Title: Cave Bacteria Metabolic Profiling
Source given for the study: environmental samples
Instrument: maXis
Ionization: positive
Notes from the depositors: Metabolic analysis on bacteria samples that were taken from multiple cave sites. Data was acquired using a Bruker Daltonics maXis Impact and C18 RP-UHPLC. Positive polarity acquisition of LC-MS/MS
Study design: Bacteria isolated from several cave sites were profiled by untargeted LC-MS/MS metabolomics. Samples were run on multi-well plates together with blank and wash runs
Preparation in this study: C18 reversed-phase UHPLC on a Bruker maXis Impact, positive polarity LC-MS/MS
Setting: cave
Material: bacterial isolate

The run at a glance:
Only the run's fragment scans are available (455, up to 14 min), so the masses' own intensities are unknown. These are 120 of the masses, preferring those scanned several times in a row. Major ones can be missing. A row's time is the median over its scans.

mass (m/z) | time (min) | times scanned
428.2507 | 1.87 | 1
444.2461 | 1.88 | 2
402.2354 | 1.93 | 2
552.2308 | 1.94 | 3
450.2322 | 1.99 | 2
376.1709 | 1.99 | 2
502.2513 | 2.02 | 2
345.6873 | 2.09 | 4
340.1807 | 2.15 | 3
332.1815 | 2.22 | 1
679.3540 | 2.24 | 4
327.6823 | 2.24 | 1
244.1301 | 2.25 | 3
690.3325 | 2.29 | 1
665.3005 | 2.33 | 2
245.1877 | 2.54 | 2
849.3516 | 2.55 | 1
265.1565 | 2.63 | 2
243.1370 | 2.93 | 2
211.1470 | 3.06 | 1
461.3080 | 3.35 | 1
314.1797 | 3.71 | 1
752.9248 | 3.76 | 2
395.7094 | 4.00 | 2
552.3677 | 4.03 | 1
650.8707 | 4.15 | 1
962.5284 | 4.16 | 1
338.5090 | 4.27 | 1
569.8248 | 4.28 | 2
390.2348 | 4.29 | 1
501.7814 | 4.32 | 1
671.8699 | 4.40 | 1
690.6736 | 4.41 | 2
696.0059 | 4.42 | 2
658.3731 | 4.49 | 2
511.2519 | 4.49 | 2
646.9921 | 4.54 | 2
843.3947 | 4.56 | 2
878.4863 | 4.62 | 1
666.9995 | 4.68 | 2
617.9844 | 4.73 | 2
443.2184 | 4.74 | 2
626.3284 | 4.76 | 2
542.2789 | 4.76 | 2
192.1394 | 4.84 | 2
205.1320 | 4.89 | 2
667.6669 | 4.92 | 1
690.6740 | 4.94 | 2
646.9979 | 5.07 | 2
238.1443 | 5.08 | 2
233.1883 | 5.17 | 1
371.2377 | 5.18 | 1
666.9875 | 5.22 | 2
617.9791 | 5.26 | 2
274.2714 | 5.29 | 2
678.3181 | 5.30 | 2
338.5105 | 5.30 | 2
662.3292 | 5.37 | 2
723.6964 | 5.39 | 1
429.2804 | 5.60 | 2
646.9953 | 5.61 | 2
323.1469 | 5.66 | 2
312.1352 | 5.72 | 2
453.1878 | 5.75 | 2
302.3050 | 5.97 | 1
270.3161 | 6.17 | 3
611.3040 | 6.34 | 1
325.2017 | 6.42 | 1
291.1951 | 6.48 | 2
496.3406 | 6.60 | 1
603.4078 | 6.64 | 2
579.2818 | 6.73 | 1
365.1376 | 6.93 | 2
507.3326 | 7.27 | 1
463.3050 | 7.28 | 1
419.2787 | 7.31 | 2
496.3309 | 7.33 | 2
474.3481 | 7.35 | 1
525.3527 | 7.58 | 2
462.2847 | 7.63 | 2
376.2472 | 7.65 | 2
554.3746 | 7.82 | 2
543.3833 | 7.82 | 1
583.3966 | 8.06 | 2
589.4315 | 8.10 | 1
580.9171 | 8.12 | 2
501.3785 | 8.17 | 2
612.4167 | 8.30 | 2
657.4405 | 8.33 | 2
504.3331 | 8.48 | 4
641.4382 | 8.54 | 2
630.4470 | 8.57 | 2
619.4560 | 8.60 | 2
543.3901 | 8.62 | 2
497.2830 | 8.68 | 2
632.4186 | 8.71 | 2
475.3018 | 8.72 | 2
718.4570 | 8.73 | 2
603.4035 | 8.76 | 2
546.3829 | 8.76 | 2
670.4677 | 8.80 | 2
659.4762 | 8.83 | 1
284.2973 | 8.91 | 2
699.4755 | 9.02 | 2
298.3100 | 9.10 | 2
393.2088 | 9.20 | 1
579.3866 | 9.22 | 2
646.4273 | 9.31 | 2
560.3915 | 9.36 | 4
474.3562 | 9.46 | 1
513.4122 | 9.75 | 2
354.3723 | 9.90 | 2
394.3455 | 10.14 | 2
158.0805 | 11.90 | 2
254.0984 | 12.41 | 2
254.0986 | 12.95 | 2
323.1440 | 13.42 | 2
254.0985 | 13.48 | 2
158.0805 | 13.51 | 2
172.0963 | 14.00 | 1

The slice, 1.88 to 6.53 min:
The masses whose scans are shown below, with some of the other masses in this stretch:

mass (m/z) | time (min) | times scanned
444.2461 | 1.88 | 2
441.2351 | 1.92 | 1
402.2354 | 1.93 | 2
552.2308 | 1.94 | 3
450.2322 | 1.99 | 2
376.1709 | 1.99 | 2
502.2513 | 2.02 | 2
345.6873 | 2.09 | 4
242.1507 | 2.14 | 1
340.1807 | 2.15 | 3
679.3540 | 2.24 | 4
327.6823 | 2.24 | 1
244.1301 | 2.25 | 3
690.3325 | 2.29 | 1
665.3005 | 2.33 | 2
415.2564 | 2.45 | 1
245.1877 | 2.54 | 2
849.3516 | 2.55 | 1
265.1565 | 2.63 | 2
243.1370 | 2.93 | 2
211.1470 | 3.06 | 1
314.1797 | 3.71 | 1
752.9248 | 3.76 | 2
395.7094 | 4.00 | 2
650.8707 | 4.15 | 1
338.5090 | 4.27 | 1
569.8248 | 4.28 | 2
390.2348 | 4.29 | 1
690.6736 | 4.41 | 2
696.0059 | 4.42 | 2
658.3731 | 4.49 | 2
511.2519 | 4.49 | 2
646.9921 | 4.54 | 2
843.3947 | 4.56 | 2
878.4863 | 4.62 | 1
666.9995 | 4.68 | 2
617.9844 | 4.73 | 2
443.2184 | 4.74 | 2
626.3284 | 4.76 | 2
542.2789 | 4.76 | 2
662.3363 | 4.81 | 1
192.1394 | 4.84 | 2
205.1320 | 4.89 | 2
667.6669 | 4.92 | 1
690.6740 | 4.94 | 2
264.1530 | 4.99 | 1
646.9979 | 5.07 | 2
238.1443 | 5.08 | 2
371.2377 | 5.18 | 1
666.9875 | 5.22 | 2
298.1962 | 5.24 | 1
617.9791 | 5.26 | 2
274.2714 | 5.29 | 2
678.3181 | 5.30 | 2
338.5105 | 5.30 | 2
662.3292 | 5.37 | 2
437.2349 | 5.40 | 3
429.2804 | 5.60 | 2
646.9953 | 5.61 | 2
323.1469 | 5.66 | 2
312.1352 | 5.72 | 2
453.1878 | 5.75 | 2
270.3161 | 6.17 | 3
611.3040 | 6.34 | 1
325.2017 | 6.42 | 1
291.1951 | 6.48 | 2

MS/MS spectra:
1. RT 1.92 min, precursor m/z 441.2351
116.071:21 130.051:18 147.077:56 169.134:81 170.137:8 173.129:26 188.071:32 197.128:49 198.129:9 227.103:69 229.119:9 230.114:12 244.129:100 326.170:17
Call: C20H33N4O7+; most likely C20H32N4O7 as [M+H]+. No structure assigned. A better scan would help confirm this.
Assigned peaks:
116.071 C5H10NO2+
130.051 C5H8NO3+
147.077 C5H11N2O3+
169.134 C9H17N2O+
173.129 C8H17N2O2+
188.071 C11H10NO2+
197.128 C10H17N2O2+
227.103 C10H15N2O4+
229.119 C10H17N2O4+
230.114 C9H16N3O4+
244.129 C10H18N3O4+
326.170 C15H24N3O5+

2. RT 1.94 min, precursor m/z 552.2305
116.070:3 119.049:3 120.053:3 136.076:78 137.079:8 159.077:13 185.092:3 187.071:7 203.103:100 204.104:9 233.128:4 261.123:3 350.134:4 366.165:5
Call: Tentatively CC(NC(=O)C(N)CC(=O)O)C(=O)NC(Cc1ccc(O)cc1)C(=O)N1CCCC1C(=O)NC(CO)C(=O)O or a related isomer (C24H33N5O10, [M+H]+). Class: Polypeptides.
Assigned peaks:
136.076 C8H10NO+
159.077 C6H11N2O3+
187.071 C7H11N2O4+
203.103 C8H15N2O4+

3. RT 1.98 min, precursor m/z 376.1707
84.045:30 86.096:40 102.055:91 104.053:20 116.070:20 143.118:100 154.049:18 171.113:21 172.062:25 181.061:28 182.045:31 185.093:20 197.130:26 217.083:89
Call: C15H26N3O8+; most likely C15H25N3O8 as [M+H]+. No structure assigned. Class: Polypeptides. A better scan would help confirm this.
Assigned peaks:
84.045 C4H6NO+
86.096 C5H12N+
102.055 C4H8NO2+
116.070 C5H10NO2+
143.118 C7H15N2O+
154.049 C7H8NO3+
171.113 C8H15N2O2+
172.062 C7H10NO4+
181.061 C8H9N2O3+
182.045 C8H8NO4+
185.093 C8H13N2O3+
197.130 C10H17N2O2+
217.083 C8H13N2O5+
Possible structures for C15H25N3O8 [M+H]+ (probability):
Asp-Glu-Leu, CC(C)CC(NC(=O)C(CCC(=O)O)NC(=O)C(N)CC(=O)O)C(=O)O: 0.09
Asp-Glu-Ile, CCC(C)C(NC(=O)C(CCC(=O)O)NC(=O)C(N)CC(=O)O)C(=O)O: 0.06
Glu-Asp-Ile, CCC(C)C(NC(=O)C(CC(=O)O)NC(=O)C(N)CCC(=O)O)C(=O)O: 0.04
none of these: 0.81

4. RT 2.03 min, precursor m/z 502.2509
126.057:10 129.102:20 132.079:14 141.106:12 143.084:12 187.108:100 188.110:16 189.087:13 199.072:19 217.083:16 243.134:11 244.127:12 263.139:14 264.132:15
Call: C21H36N5O9+; most likely C21H35N5O9 as [M+H]+. No structure assigned. A better scan would help confirm this.
Assigned peaks:
129.102 C6H13N2O+
143.084 C11H11+
187.108 C8H15N2O3+
189.087 C7H13N2O4+
199.072 C8H11N2O4+
217.083 C8H13N2O5+
243.134 C11H19N2O4+
263.139 C14H19N2O3+

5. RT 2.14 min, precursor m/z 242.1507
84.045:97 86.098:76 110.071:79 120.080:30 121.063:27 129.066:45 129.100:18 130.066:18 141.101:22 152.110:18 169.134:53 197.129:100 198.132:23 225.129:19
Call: C11H20N3O3+; most likely C11H19N3O3 as [M+H]+. No structure assigned. Class: Carboxylic acids and derivatives. A better scan would help confirm this.
Assigned peaks:
84.045 C4H6NO+
86.098 C5H12N+
110.071 C5H8N3+
120.080 C8H10N+
129.066 C5H9N2O2+
141.101 C7H13N2O+
169.134 C9H17N2O+ (loss of C2H3NO2)
197.129 C10H17N2O2+ (loss of CH3NO)
Possible structures for C11H19N3O3 [M+H]+ (probability):
CC(C)CC1NC(=O)C(CCC(N)=O)NC1=O: 0.46
3-(5-butan-2-yl-3,6-dioxopiperazin-2-yl)propanamide, CCC(C)C1NC(=O)C(CCC(N)=O)NC1=O (in silico): 0.04
none of these: 0.50

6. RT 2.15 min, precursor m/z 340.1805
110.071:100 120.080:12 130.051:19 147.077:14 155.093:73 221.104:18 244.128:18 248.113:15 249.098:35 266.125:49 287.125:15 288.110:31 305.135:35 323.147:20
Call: Likely metal adduct ion.

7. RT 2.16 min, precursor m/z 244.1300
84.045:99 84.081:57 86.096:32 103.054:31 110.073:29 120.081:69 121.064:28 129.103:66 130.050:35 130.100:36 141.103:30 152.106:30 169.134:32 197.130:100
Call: Candidate ion formulas, none certain: C10H18N3O4+, score 0.85. Top candidate: [M+H]+ of C10H17N3O4. Under C10H18N3O4+: fragments: 169.134 C9H17N2O+, 152.106 C9H14NO+, 141.103 C7H13N2O+, 130.050 C5H8NO3+, 129.103 C6H13N2O+, 121.064 C8H9O+, 120.081 C8H10N+, 103.054 C8H7+, 86.096 C5H12N+, 84.081 C5H10N+, 84.045 C4H6NO+.

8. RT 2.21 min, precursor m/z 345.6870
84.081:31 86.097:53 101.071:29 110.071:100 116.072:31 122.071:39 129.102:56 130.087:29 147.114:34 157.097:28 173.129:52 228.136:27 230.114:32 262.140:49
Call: Low-mass fragments fit 116.072 C5H10NO2+, 101.071 C4H9N2O+, 86.097 C5H12N+, 84.081 C5H10N+. Often a marker: 86.097 (leucine or isoleucine immonium), 84.081 (lysine or pipecolate immonium); isomers are possible.

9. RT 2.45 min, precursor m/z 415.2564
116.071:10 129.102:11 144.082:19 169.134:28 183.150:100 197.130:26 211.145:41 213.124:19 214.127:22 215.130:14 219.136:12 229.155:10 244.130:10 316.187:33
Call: C19H35N4O6+; most likely C19H34N4O6 as [M+H]+. No structure assigned. A better scan would help confirm this.
Assigned peaks:
116.071 C5H10NO2+
129.102 C6H13N2O+
144.082 C10H10N+
169.134 C9H17N2O+
183.150 C10H19N2O+
197.130 C10H17N2O2+
211.145 C11H19N2O2+
213.124 C10H17N2O3+
229.155 C11H21N2O3+
244.130 C10H18N3O4+
316.187 C14H26N3O5+ (loss of C5H9NO)

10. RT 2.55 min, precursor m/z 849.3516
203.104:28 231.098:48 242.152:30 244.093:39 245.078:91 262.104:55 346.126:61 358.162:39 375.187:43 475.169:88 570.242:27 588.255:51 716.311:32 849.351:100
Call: Ion formula probably C33H53N8O18+.

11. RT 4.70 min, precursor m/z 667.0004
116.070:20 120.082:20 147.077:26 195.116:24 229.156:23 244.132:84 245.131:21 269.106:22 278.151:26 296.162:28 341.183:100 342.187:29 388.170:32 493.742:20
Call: Low-mass fragments fit 116.070 C5H10NO2+.

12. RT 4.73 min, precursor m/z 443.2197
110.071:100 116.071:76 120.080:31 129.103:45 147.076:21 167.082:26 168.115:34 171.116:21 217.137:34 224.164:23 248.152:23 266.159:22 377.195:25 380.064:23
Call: Low-mass fragments fit 116.071 C5H10NO2+.

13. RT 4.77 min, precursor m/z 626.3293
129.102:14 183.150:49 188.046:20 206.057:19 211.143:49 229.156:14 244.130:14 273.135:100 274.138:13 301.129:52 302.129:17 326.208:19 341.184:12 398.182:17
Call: C31H44N7O7+; most likely C31H43N7O7 as [M+H]+. No structure assigned.
Assigned peaks:
129.102 C6H13N2O+
183.150 C10H19N2O+
188.046 C9H6N3O2+
206.057 C9H8N3O3+
211.143 C11H19N2O2+
229.156 C11H21N2O3+

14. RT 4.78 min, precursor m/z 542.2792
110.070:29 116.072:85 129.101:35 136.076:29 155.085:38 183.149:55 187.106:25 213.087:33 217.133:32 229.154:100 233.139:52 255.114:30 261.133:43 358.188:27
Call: Low-mass fragments fit 116.072 C5H10NO2+.

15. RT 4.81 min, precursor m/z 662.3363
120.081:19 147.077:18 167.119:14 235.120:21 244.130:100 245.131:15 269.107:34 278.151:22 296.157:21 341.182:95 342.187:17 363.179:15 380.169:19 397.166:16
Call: No confident match or formula.

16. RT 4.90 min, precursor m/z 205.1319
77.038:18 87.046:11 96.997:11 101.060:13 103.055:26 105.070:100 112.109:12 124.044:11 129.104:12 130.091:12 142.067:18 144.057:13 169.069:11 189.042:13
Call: Candidate ion formulas, none certain: C12H17N2O+, score 0.10.

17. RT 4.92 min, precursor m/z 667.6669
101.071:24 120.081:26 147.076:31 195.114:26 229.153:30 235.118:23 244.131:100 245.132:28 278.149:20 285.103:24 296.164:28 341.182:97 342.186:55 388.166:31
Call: Low-mass fragments fit 101.071 C4H9N2O+. Candidate ion formulas, none certain: C42H87N2O3+, score 0.31.

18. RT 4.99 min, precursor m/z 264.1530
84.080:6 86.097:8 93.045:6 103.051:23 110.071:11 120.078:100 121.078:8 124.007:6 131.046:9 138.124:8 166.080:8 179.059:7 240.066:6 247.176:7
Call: Low-mass fragments fit 86.097 C5H12N+, 84.080 C5H10N+.

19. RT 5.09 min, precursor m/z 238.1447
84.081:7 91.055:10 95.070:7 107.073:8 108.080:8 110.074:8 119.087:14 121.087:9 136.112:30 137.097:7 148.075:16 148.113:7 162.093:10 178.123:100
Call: C13H20NO3+; most likely C13H19NO3 as [M+H]+. No structure assigned.
Assigned peaks:
84.081 C5H10N+
91.055 C7H7+
108.080 C7H10N+
119.087 C9H11+
121.087 C5H13O3+
136.112 C9H14N+
137.097 C9H13O+
148.075 C9H10NO+ (loss of C4H10O2)
148.113 C10H14N+ (loss of C3H6O3)
178.123 C11H16NO+ (loss of C2H4O2)

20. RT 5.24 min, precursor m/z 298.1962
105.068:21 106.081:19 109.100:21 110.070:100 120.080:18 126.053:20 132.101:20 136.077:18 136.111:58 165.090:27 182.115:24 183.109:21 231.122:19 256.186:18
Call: Precursor loses C2H2O to 256.186.

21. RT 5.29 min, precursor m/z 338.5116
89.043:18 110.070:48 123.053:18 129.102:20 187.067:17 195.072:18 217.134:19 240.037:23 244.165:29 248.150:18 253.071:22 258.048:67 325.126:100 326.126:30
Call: No confident match or formula.

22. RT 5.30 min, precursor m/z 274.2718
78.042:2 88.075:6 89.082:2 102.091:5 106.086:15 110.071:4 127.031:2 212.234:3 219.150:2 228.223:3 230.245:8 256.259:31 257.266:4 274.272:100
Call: The ion is C16H36NO2+. A better scan would help confirm this.

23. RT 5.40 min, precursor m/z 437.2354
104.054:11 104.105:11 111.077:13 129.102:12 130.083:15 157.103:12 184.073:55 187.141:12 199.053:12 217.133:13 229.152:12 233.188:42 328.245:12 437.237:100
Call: No annotation.

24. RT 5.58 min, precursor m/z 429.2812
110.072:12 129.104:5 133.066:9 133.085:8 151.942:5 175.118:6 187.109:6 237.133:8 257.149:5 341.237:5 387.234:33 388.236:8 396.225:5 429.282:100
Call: Precursor loses C3H6 to 387.234. Low-mass fragments fit 129.104 C6H13N2O+.

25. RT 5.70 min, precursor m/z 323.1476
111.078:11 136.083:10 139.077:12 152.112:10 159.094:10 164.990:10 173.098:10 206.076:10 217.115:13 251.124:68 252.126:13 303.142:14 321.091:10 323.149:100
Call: Precursor loses HF to 303.142.

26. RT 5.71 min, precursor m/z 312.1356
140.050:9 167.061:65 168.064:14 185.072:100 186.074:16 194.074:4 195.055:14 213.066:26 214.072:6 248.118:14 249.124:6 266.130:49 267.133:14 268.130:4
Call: Tentatively CC(C)C(NC(=O)c1cc2c(cn1)[nH]c1ccccc12)C(=O)O (C17H17N3O3, [M+H]+).
Assigned peaks:
140.050 C10H6N+
167.061 C11H7N2+
185.072 C11H9N2O+
195.055 C12H7N2O+
213.066 C12H9N2O2+ (loss of C5H9NO)
248.118 C16H14N3+ (loss of CH2O2 + H2O)
266.130 C16H16N3O+ (loss of CH2O2)
Possible structures for C17H17N3O3 [M+H]+ (probability):
CC(C)C(NC(=O)c1cc2c(cn1)[nH]c1ccccc12)C(=O)O: 0.57
CC(C)C(NC(=O)c1nccc2c1[nH]c1ccccc12)C(=O)O (in silico): 0.05
none of these: 0.38

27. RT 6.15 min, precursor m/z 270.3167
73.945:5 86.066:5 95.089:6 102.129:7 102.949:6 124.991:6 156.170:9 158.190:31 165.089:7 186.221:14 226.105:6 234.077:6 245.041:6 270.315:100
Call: Ion formula probably C18H40N+.

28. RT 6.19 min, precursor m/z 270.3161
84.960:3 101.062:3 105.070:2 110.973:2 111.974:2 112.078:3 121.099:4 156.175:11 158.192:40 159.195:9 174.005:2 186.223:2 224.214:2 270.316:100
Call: Ion formula probably C18H40N+. Class: Organonitrogen compounds.
Assigned peaks:
156.175 C10H22N+
158.192 C10H24N+
186.223 C12H28N+ (loss of C6H12)
270.316 precursor

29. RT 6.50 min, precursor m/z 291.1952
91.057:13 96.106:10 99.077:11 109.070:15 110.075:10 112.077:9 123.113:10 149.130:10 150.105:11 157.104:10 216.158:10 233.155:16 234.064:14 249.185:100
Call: Ion formula probably C18H27O3+.
Assigned peaks:
233.155 C15H21O2+ (loss of C3H6O)
249.185 C16H25O2+ (loss of C2H2O)
Possible structures for C18H26O3 [M+H]+ (probability):
Inocoterone acetate, CCC1=C2CCC3(C)C(OC(C)=O)CCC3C2CCC1=O: 0.47
COc1cc(C)c(OC(C)=O)c2c1C(C)CCC2C(C)C: 0.03
none of these: 0.50

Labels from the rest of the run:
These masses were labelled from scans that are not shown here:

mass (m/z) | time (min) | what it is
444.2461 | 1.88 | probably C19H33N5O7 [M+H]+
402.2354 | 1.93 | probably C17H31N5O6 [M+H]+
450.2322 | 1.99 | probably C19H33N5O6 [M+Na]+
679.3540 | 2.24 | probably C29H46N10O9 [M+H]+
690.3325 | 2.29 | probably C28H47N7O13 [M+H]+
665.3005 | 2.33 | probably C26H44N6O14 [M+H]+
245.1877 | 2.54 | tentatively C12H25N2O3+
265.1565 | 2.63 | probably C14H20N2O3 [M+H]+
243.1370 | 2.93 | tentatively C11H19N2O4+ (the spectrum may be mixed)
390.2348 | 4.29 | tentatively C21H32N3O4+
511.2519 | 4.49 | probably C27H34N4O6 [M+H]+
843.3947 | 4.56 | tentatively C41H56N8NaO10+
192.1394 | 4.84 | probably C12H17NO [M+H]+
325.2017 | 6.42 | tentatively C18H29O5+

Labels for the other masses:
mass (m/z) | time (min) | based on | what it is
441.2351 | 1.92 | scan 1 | probably C20H32N4O7 [M+H]+
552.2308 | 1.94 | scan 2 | tentatively CC(NC(=O)C(N)CC(=O)O)C(=O)NC(Cc1ccc(O)cc1)C(=O)N1CCCC1C(=O)NC(CO)C(=O)O or an isomer, C24H33N5O10 [M+H]+
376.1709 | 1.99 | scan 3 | probably C15H25N3O8 [M+H]+
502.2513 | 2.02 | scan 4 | probably C21H35N5O9 [M+H]+
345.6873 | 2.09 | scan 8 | unassigned
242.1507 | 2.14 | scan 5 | probably C11H19N3O3 [M+H]+
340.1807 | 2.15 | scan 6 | probably a metal adduct ion
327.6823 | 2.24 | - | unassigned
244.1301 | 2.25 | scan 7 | unassigned
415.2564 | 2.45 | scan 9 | probably C19H34N4O6 [M+H]+
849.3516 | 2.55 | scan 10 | tentatively C33H53N8O18+
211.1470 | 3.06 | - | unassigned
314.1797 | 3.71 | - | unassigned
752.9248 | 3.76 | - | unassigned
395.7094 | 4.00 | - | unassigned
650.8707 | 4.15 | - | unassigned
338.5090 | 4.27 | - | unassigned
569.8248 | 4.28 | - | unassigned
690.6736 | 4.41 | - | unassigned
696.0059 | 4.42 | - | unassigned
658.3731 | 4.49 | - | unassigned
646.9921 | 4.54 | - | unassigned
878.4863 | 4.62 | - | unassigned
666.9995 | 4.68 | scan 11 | unassigned
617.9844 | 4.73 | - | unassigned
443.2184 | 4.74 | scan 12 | unassigned
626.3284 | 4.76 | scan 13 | probably C31H43N7O7 [M+H]+
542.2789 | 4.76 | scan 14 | unassigned
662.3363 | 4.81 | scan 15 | unassigned
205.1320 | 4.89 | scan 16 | unassigned
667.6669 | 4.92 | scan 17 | unassigned
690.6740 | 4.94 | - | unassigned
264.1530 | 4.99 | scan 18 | unassigned
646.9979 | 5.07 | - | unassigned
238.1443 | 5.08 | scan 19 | probably C13H19NO3 [M+H]+
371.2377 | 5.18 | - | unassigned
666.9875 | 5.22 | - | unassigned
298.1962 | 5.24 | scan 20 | unassigned
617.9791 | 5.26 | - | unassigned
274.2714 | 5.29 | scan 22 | probably C16H36NO2+
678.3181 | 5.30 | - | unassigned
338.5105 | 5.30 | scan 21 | unassigned
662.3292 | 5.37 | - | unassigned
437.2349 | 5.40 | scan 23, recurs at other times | unassigned (perhaps background, or a peak's tail)
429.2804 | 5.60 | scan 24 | unassigned
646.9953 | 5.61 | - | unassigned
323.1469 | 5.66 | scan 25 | unassigned
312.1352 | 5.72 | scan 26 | tentatively CC(C)C(NC(=O)c1cc2c(cn1)[nH]c1ccccc12)C(=O)O, C17H17N3O3 [M+H]+
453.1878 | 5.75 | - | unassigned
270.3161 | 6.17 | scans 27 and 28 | tentatively C18H40N+
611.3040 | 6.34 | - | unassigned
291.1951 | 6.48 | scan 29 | tentatively C18H27O3+